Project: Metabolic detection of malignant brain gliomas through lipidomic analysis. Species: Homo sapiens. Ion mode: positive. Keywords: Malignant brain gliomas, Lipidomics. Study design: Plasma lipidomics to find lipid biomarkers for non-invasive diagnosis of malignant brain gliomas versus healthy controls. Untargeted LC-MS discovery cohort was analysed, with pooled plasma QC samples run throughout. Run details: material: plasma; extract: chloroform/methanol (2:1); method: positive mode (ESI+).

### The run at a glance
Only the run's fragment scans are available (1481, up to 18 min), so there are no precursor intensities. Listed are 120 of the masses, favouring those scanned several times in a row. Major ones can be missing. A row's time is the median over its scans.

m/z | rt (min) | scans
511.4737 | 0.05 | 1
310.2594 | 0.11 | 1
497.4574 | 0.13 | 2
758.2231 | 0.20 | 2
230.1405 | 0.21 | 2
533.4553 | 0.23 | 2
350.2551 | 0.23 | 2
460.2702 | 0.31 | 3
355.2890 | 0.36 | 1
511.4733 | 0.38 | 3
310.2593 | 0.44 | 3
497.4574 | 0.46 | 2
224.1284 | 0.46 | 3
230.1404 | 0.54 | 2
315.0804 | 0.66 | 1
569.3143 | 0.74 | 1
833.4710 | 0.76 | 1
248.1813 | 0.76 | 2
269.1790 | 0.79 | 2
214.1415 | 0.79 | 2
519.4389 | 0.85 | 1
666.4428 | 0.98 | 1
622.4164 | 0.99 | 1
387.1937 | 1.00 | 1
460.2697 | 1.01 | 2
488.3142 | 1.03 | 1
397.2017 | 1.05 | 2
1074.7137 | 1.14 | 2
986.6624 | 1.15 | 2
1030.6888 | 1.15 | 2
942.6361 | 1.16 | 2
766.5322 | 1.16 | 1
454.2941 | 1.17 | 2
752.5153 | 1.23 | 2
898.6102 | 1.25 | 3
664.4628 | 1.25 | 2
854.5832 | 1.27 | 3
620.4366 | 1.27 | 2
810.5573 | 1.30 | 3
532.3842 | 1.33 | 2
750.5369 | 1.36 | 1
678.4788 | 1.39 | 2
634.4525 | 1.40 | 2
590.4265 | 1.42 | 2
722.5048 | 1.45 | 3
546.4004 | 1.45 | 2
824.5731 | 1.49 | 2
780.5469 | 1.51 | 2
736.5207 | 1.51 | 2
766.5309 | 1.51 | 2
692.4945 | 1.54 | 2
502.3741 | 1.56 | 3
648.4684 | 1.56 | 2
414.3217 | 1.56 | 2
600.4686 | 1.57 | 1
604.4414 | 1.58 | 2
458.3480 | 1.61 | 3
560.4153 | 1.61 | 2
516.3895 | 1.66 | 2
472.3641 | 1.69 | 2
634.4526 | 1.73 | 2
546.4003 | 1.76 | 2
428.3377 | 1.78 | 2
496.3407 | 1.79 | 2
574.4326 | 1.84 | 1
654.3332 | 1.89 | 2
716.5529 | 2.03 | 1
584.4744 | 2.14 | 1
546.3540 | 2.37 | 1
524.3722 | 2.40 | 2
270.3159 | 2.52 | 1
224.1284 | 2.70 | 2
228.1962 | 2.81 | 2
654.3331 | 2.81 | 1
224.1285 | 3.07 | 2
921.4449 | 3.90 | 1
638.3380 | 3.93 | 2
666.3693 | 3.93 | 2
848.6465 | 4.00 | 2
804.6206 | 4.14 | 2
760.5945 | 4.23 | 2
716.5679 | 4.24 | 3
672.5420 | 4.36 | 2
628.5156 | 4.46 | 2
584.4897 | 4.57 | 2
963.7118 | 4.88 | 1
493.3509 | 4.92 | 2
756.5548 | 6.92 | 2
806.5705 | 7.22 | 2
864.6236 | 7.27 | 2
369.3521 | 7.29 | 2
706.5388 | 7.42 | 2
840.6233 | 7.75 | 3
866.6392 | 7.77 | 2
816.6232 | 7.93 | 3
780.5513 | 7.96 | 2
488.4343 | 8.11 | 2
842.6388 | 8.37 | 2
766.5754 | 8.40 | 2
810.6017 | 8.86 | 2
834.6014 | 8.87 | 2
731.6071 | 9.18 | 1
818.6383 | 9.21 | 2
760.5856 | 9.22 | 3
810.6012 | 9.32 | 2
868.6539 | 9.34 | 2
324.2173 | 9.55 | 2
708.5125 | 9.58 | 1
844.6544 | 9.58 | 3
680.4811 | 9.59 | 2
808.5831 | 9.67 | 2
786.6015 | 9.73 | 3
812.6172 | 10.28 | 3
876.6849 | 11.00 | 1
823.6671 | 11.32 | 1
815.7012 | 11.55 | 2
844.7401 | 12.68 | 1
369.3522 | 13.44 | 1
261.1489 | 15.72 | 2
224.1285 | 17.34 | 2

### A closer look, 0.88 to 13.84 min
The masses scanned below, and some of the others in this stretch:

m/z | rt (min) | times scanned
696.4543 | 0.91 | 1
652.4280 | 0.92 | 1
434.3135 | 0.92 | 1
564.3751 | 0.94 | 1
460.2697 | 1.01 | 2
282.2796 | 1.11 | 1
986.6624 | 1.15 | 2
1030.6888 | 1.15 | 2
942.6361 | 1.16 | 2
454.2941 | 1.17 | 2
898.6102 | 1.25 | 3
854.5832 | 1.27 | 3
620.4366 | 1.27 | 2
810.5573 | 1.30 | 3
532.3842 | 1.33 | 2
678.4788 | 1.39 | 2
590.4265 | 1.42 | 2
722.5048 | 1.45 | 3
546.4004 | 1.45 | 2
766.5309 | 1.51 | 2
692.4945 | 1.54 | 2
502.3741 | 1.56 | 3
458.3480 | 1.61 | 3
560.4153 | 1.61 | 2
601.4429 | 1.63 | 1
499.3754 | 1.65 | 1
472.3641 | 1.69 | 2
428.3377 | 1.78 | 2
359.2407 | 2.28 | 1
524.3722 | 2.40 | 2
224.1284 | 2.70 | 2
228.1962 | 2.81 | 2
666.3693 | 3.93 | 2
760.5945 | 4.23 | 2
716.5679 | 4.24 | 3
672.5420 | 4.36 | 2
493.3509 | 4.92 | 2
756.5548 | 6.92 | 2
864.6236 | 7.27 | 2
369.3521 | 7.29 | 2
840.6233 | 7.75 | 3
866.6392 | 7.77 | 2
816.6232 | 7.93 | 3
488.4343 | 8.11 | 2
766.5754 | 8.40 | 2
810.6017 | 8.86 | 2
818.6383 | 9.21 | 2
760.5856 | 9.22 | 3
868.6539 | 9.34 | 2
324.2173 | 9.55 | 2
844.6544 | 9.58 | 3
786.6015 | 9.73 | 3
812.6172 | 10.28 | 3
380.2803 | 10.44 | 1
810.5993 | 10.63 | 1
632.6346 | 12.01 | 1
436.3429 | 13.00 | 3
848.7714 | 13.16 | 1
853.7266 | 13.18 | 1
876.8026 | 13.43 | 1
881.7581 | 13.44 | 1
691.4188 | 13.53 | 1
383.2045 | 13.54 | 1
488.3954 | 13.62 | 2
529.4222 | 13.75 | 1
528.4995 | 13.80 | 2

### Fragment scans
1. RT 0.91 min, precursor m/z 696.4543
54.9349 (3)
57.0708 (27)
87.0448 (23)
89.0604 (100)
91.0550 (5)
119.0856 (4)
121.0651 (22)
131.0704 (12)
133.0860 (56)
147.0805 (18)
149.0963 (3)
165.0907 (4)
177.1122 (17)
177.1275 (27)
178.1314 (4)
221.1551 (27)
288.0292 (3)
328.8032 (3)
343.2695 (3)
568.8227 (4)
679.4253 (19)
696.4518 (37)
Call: C34H66NO13+; most likely C34H62O13 as [M+NH4]+. No structure assigned. Confidence 0.96. Class: Benzene and substituted derivatives.
Possible structures for C34H62O13 [M+NH4]+ (probability):
19% CC(C)(C)c1ccc(OCCOCCOCCOCCOCCOCCOCCOCCOCCOCCOCCOCCO)cc1 (in silico)
4% Cc1ccc(C(C)C)c(OCCOCCOCCOCCOCCOCCOCCOCCOCCOCCOCCOCCO)c1
77% not listed
Annotated peaks:
696.4518 precursor
221.1551 C14H21O2+
177.1275 C12H17O+
177.1122 C8H17O4+
147.0805 C10H11O+
133.0860 C6H13O3+
131.0704 C6H11O3+
121.0651 C8H9O+
91.0550 C7H7+
89.0604 C4H9O2+
87.0448 C4H7O2+
57.0708 C4H9+

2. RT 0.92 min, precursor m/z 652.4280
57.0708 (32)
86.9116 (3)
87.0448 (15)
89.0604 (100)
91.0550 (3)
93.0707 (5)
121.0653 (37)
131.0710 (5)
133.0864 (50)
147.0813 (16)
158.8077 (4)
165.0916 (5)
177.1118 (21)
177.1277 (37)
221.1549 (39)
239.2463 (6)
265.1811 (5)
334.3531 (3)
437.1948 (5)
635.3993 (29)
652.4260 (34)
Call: C32H62NO12+; most likely C32H58O12 as [M+NH4]+. No structure assigned. Confidence 0.97. Class: Benzene and substituted derivatives.
Possible structures for C32H58O12 [M+NH4]+ (probability):
22% CC(C)(C)c1ccc(OCCOCCOCCOCCOCCOCCOCCOCCOCCOCCOCCO)cc1 (in silico)
78% not listed
Annotated peaks:
652.4260 precursor
265.1811 C16H25O3+
221.1549 C14H21O2+
177.1277 C12H17O+
165.0916 C10H13O2+
147.0813 C10H11O+
133.0864 C6H13O3+
131.0710 C6H11O3+
121.0653 C8H9O+
93.0707 C7H9+
89.0604 C4H9O2+
87.0448 C4H7O2+
57.0708 C4H9+

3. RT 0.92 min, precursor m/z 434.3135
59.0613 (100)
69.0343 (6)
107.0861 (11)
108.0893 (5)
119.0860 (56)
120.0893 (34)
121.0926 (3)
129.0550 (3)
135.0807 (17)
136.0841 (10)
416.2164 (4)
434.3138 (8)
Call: Composition C23H40N5O3+; not identified further. This ion alone may not settle the call. Confidence 0.92.
Annotated peaks:
434.3138 precursor
135.0807 C9H11O+
119.0860 C9H11+
107.0861 C8H11+
69.0343 C4H5O+
59.0613 C2H7N2+

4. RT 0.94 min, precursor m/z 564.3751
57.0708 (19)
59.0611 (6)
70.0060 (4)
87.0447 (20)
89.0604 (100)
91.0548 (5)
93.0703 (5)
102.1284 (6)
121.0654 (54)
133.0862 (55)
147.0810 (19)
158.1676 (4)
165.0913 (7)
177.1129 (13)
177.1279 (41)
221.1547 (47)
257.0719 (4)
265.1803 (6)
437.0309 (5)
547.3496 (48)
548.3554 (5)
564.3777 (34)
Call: C28H54NO10+; most likely C28H50O10 as [M+NH4]+. No structure assigned. Confidence 0.96. Class: Benzene and substituted derivatives.
Possible structures for C28H50O10 [M+NH4]+ (probability):
14% CC(C)(C)c1ccc(OCCOCCOCCOCCOCCOCCOCCOCCOCCO)cc1 (in silico)
86% not listed
Annotated peaks:
564.3777 precursor
547.3496 C28H51O10+ loss of NH3
265.1803 C16H25O3+
221.1547 C14H21O2+
177.1279 C12H17O+
177.1129 C8H17O4+
165.0913 C10H13O2+
147.0810 C10H11O+
133.0862 C6H13O3+
121.0654 C8H9O+
93.0703 C7H9+
91.0548 C7H7+
89.0604 C4H9O2+
87.0447 C4H7O2+
57.0708 C4H9+

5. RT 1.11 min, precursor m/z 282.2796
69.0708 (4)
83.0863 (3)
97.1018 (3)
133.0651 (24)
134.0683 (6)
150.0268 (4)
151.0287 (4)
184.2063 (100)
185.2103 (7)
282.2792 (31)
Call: Composition C18H36NO+; not identified further. Possibly formed in the source. Confidence 0.99.
Annotated peaks:
282.2792 precursor
184.2063 C12H26N+ loss of C6H10O
69.0708 C5H9+

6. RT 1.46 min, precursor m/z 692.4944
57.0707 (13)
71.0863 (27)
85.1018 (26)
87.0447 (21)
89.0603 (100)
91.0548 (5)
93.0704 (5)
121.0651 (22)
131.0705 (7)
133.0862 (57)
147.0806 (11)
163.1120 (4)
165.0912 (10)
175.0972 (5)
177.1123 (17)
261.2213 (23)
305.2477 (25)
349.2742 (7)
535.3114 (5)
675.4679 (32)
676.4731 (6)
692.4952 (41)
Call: C36H70NO11+; most likely C36H66O11 as [M+NH4]+. No structure assigned. Confidence 0.98.
Possible structures for C36H66O11 [M+NH4]+ (probability):
11% CCCCCCCCCCc1ccc(OCCOCCOCCOCCOCCOCCOCCOCCOCCOCCO)cc1 (in silico)
3% CCCCCCCCCCc1ccccc1OCCOCCOCCOCCOCCOCCOCCOCCOCCOCCO
86% not listed
Annotated peaks:
692.4952 precursor
349.2742 C22H37O3+
177.1123 C8H17O4+
175.0972 C8H15O4+
165.0912 C10H13O2+
163.1120 C11H15O+
147.0806 C10H11O+
133.0862 C6H13O3+
131.0705 C6H11O3+
121.0651 C8H9O+
93.0704 C7H9+
91.0548 C7H7+
89.0603 C4H9O2+
87.0447 C4H7O2+
85.1018 C6H13+
71.0863 C5H11+
57.0707 C4H9+

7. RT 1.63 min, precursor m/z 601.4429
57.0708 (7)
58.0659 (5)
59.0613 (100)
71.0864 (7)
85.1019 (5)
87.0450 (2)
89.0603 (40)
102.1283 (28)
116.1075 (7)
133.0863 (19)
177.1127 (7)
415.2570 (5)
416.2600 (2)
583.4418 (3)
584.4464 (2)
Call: Composition C32H61N2O8+; not identified further. This ion alone may not settle the call. Confidence 0.93.
Annotated peaks:
116.1075 C6H14NO+
102.1283 C6H16N+
85.1019 C6H13+
71.0864 C5H11+
59.0613 C2H7N2+
58.0659 C3H8N+
57.0708 C4H9+

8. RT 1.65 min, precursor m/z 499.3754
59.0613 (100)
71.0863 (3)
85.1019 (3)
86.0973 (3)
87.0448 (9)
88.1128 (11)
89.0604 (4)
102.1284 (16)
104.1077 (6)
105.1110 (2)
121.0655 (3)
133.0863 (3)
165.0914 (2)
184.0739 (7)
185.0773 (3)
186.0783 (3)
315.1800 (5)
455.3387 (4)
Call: Best ion formula, uncertain: C27H51N2O6+. This ion alone may not settle the call. Confidence 0.86.
Annotated peaks:
455.3387 C26H47O6+ loss of CH4N2
104.1077 C5H14NO+
102.1284 C6H16N+
88.1128 C5H14N+
87.0448 C4H7O2+
59.0613 C2H7N2+

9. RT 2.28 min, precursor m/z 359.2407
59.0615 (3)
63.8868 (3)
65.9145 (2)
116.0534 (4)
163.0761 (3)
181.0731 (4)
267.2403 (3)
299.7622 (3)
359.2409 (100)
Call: Composition C17H36NaO6+; not identified further. This ion alone may not settle the call.

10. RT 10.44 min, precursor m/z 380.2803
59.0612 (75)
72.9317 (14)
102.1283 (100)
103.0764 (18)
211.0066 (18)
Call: Best ion formula, uncertain: C22H38NO4+. Confidence 0.89.
Annotated peaks:
103.0764 C5H11O2+
102.1283 C6H16N+

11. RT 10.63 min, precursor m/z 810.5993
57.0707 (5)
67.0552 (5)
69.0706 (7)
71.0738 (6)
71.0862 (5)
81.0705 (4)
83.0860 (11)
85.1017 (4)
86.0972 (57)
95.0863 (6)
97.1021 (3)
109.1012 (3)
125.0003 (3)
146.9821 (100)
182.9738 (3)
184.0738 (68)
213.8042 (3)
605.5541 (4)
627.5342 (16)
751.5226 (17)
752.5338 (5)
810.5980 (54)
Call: Formula C44H86NO8P ([M+Na]+), rings plus double bonds: 3. No structure assigned.
Annotated peaks:
810.5980 precursor
627.5342 C39H72NaO4+ loss of C5H14NO4P
146.9821 C2H5NaO4P+
95.0863 C7H11+
86.0972 C5H12N+
83.0860 C6H11+
71.0862 C5H11+
69.0706 C5H9+
67.0552 C5H7+
57.0707 C4H9+

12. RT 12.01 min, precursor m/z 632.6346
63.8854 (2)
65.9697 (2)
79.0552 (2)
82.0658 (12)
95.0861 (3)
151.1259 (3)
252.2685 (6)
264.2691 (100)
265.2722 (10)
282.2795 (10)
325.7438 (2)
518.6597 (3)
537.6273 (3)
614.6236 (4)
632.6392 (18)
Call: The fragments point to ceramide: Cer 18:1;O2/24:0, C42H83NO3, [M+H-H2O]+. Double-bond positions are not determined.
Annotated peaks:
632.6392 precursor
282.2795 C18H36NO+
264.2691 C18H34N+
82.0658 C5H8N+

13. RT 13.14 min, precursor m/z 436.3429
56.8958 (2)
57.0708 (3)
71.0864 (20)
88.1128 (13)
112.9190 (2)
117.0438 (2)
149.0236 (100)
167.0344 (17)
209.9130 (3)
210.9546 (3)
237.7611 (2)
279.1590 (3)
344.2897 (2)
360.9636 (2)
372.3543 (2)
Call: C26H46NO4+; most likely C26H42O4 as [M+NH4]+. No structure assigned. Confidence 0.91. Class: Benzene and substituted derivatives.
Possible structures for C26H42O4 [M+NH4]+ (probability):
11% Dinonyl phthalate, CCCCCCCCCOC(=O)c1ccccc1C(=O)OCCCCCCCCC
5% Octyl decyl phthalate, CCCCCCCCCCOC(=O)c1ccccc1C(=O)OCCCCCCCC
4% 1-O-heptyl 2-O-undecyl benzene-1,2-dicarboxylate, CCCCCCCCCCCOC(=O)c1ccccc1C(=O)OCCCCCCC
3% bis(2-ethylheptyl) benzene-1,2-dicarboxylate, CCCCCC(CC)COC(=O)c1ccccc1C(=O)OCC(CC)CCCCC
77% not listed
Annotated peaks:
167.0344 C8H7O4+
149.0236 C8H5O3+
71.0864 C5H11+

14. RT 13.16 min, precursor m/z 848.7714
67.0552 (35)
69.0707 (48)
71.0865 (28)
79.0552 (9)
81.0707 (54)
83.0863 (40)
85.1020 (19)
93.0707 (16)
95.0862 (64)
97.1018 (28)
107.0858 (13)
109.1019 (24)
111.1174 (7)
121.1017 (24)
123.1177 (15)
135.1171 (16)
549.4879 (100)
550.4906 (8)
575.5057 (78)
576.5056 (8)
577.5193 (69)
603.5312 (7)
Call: triacylglycerol; TG 50:2; C53H98O6; [M+NH4]+.
Annotated peaks:
575.5057 C37H67O4+
135.1171 C10H15+
123.1177 C9H15+
121.1017 C9H13+
111.1174 C8H15+
109.1019 C8H13+
107.0858 C8H11+
97.1018 C7H13+
95.0862 C7H11+
93.0707 C7H9+
85.1020 C6H13+
83.0863 C6H11+
81.0707 C6H9+
79.0552 C6H7+
71.0865 C5H11+
69.0707 C5H9+
67.0552 C5H7+

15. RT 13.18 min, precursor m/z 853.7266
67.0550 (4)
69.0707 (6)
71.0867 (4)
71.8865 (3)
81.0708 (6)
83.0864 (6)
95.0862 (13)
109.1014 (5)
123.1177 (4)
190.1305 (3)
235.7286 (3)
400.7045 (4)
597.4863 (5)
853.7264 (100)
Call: Comes out with scan 14, and the two masses fit one molecule, C53H98O6, as [M+NH4]+ there and [M+Na]+ here. That would make the ion C53H98NaO6+.
Annotated peaks:
853.7264 precursor
597.4863 C37H66NaO4+
123.1177 C9H15+
109.1014 C8H13+
95.0862 C7H11+
83.0864 C6H11+
81.0708 C6H9+
71.0867 C5H11+
69.0707 C5H9+
67.0550 C5H7+

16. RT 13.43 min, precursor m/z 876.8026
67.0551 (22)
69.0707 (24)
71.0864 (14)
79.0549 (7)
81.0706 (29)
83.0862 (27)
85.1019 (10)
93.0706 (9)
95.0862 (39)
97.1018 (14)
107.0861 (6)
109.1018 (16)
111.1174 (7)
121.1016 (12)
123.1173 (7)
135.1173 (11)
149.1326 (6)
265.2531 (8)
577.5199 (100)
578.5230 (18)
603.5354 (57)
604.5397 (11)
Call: triacylglycerol; TG 52:2; C55H102O6; [M+NH4]+.
Annotated peaks:
603.5354 C39H71O4+
577.5199 C37H69O4+
265.2531 C18H33O+
149.1326 C11H17+
135.1173 C10H15+
123.1173 C9H15+
121.1016 C9H13+
111.1174 C8H15+
109.1018 C8H13+
107.0861 C8H11+
97.1018 C7H13+
95.0862 C7H11+
93.0706 C7H9+
85.1019 C6H13+
83.0862 C6H11+
81.0706 C6H9+
79.0549 C6H7+
71.0864 C5H11+
69.0707 C5H9+
67.0551 C5H7+

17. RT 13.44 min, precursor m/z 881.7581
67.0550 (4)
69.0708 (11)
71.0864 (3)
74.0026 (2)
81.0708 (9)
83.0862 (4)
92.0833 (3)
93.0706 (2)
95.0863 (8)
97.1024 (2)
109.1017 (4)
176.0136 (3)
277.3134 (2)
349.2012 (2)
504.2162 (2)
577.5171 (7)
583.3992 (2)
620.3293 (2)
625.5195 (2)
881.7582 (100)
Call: Elutes with scan 16, and together they fit one molecule, C55H102O6, as [M+NH4]+ there and [M+Na]+ here. That would make the ion C55H102NaO6+.
Annotated peaks:
881.7582 precursor
625.5195 C39H70NaO4+
577.5171 C35H70NaO4+
109.1017 C8H13+
97.1024 C7H13+
95.0863 C7H11+
93.0706 C7H9+
83.0862 C6H11+
81.0708 C6H9+
71.0864 C5H11+
69.0708 C5H9+
67.0550 C5H7+

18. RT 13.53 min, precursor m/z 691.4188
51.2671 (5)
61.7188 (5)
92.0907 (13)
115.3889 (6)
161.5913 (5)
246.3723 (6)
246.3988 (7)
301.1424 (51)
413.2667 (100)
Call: Best ion formula, uncertain: C40H60NaO8+. Confidence 0.80.
Annotated peaks:
413.2667 C24H38NaO4+
301.1424 C16H22NaO4+

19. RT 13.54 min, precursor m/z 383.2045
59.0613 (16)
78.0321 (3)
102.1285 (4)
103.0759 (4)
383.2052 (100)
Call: Best ion formula, uncertain: C18H32NaO7+. A better scan would help confirm this.

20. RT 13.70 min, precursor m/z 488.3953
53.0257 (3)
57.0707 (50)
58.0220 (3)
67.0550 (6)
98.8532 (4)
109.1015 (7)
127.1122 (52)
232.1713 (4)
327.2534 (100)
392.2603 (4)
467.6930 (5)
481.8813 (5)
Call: Best ion formula, uncertain: C27H54NO6+.
Annotated peaks:
327.2534 C19H35O4+ loss of C8H19NO2
232.1713 C15H22NO+
127.1122 C8H15O+
109.1015 C8H13+
67.0550 C5H7+
57.0707 C4H9+

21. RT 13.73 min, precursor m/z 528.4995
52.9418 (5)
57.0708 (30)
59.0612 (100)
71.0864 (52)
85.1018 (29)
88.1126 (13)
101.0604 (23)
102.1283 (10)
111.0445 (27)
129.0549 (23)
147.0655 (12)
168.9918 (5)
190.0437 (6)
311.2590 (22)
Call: C32H66NO4+; most likely C32H62O4 as [M+NH4]+. No structure assigned. Confidence 0.91. Class: Fatty Acyls.
Possible structures for C32H62O4 [M+NH4]+ (probability):
16% bis(11-methyldodecyl) hexanedioate, CC(C)CCCCCCCCCCOC(=O)CCCCC(=O)OCCCCCCCCCCC(C)C
12% ditridecyl hexanedioate, CCCCCCCCCCCCCOC(=O)CCCCC(=O)OCCCCCCCCCCCCC
72% not listed
Annotated peaks:
147.0655 C6H11O4+
129.0549 C6H9O3+
111.0445 C6H7O2+
101.0604 C5H9O2+
85.1018 C6H13+
71.0864 C5H11+
57.0708 C4H9+

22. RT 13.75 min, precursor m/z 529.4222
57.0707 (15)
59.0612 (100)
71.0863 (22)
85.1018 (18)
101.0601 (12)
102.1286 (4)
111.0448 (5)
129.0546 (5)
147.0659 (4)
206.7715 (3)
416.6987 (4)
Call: Best ion formula, uncertain: C29H57N2O6+. This ion alone may not settle the call. Confidence 0.89.
Annotated peaks:
129.0546 C6H9O3+
111.0448 C6H7O2+
101.0601 C5H9O2+
85.1018 C6H13+
71.0863 C5H11+
59.0612 C2H7N2+
57.0707 C4H9+

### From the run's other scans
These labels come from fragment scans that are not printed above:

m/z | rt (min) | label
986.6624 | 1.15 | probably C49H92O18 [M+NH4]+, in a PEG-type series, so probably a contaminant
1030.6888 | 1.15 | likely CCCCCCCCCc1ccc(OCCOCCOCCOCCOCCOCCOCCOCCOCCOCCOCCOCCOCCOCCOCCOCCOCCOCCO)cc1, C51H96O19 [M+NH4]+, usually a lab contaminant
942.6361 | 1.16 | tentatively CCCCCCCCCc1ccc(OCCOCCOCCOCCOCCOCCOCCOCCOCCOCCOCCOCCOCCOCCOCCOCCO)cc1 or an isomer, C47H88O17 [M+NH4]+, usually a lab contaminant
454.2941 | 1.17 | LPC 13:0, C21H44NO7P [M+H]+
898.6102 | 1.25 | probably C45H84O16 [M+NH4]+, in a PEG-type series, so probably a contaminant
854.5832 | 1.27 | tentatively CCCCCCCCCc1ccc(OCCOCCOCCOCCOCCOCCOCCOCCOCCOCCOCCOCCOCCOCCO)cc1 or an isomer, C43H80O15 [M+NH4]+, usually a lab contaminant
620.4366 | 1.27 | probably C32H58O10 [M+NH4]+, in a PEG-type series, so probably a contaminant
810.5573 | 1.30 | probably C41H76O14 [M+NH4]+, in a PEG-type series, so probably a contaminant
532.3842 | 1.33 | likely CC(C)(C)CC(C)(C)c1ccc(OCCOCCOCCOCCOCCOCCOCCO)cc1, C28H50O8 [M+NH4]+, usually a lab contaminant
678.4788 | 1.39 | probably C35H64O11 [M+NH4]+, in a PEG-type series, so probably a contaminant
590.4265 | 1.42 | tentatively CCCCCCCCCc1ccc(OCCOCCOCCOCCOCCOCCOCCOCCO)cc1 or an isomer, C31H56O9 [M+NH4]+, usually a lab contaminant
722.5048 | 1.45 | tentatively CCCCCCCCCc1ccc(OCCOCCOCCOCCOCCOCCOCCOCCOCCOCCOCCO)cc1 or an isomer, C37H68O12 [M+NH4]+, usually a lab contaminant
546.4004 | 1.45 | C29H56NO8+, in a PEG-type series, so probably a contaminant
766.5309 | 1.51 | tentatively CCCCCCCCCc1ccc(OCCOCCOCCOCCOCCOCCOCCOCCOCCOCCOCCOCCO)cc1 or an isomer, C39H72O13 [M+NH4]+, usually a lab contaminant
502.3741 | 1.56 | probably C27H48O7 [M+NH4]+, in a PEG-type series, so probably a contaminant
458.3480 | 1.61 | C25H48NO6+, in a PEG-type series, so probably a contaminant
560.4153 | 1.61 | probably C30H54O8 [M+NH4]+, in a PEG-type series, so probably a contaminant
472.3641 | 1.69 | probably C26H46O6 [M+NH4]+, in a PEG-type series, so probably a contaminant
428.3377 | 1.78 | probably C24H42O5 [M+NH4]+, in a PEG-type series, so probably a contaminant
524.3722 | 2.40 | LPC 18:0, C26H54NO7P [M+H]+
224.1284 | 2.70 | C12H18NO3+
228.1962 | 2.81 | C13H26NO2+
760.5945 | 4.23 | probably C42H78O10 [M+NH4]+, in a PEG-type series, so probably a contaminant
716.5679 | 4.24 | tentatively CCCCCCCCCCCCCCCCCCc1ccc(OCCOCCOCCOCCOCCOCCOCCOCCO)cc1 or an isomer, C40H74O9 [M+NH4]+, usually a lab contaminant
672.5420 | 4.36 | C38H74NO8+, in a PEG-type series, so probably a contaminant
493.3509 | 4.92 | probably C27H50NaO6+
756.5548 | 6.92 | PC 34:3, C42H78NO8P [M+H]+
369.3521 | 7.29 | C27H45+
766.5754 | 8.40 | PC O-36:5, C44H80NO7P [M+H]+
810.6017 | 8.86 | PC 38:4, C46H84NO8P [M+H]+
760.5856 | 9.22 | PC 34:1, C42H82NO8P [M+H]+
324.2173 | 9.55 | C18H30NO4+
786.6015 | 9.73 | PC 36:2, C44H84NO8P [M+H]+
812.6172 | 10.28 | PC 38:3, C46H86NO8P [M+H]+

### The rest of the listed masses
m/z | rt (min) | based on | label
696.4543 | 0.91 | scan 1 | probably C34H62O13 [M+NH4]+
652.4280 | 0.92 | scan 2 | probably C32H58O12 [M+NH4]+
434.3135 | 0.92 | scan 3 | probably C23H40N5O3+
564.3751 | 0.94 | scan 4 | probably C28H50O10 [M+NH4]+
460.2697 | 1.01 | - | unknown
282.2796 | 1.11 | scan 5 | C18H36NO+
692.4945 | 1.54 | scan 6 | probably C36H66O11 [M+NH4]+, in a PEG-type series, so probably a contaminant
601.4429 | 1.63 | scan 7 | probably C32H61N2O8+
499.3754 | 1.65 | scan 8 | tentatively C27H51N2O6+
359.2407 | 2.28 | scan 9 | probably C17H36NaO6+
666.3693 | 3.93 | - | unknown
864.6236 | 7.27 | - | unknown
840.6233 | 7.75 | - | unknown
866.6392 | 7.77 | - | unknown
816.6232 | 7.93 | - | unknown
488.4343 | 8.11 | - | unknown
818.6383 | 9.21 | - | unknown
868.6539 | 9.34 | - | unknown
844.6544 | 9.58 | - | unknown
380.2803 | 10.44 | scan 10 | tentatively C22H38NO4+
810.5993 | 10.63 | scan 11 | probably C44H86NO8P [M+Na]+
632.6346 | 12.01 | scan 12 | Cer 18:1;O2/24:0, C42H83NO3 [M+H-H2O]+
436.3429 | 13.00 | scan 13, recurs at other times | probably C26H42O4 [M+NH4]+ (perhaps background, or a peak's tail)
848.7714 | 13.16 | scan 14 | TG 50:2, C53H98O6 [M+NH4]+
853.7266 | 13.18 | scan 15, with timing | probably [M+Na]+ of the molecule that gives 848.7714 (TG 50:2)
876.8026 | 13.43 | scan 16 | TG 52:2, C55H102O6 [M+NH4]+
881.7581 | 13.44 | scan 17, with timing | probably [M+Na]+ of the molecule that gives 876.8026 (TG 52:2)
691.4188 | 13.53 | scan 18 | tentatively C40H60NaO8+
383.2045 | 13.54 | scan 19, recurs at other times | tentatively C18H32NaO7+ (perhaps background, or a peak's tail)
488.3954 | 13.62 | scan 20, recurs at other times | tentatively C27H54NO6+ (perhaps background, or a peak's tail)
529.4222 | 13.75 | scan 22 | tentatively C29H57N2O6+
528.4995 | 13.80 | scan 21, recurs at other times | probably C32H62O4 [M+NH4]+ (perhaps background, or a peak's tail)

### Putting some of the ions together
- At 13.16 min, 2 masses probably come from one molecule, TG 50:2 (C53H98O6): 848.7714 [M+NH4]+ and 853.7266 [M+Na]+.
- At 13.43 min, 2 masses probably come from one molecule, TG 52:2 (C55H102O6): 876.8026 [M+NH4]+ and 881.7581 [M+Na]+.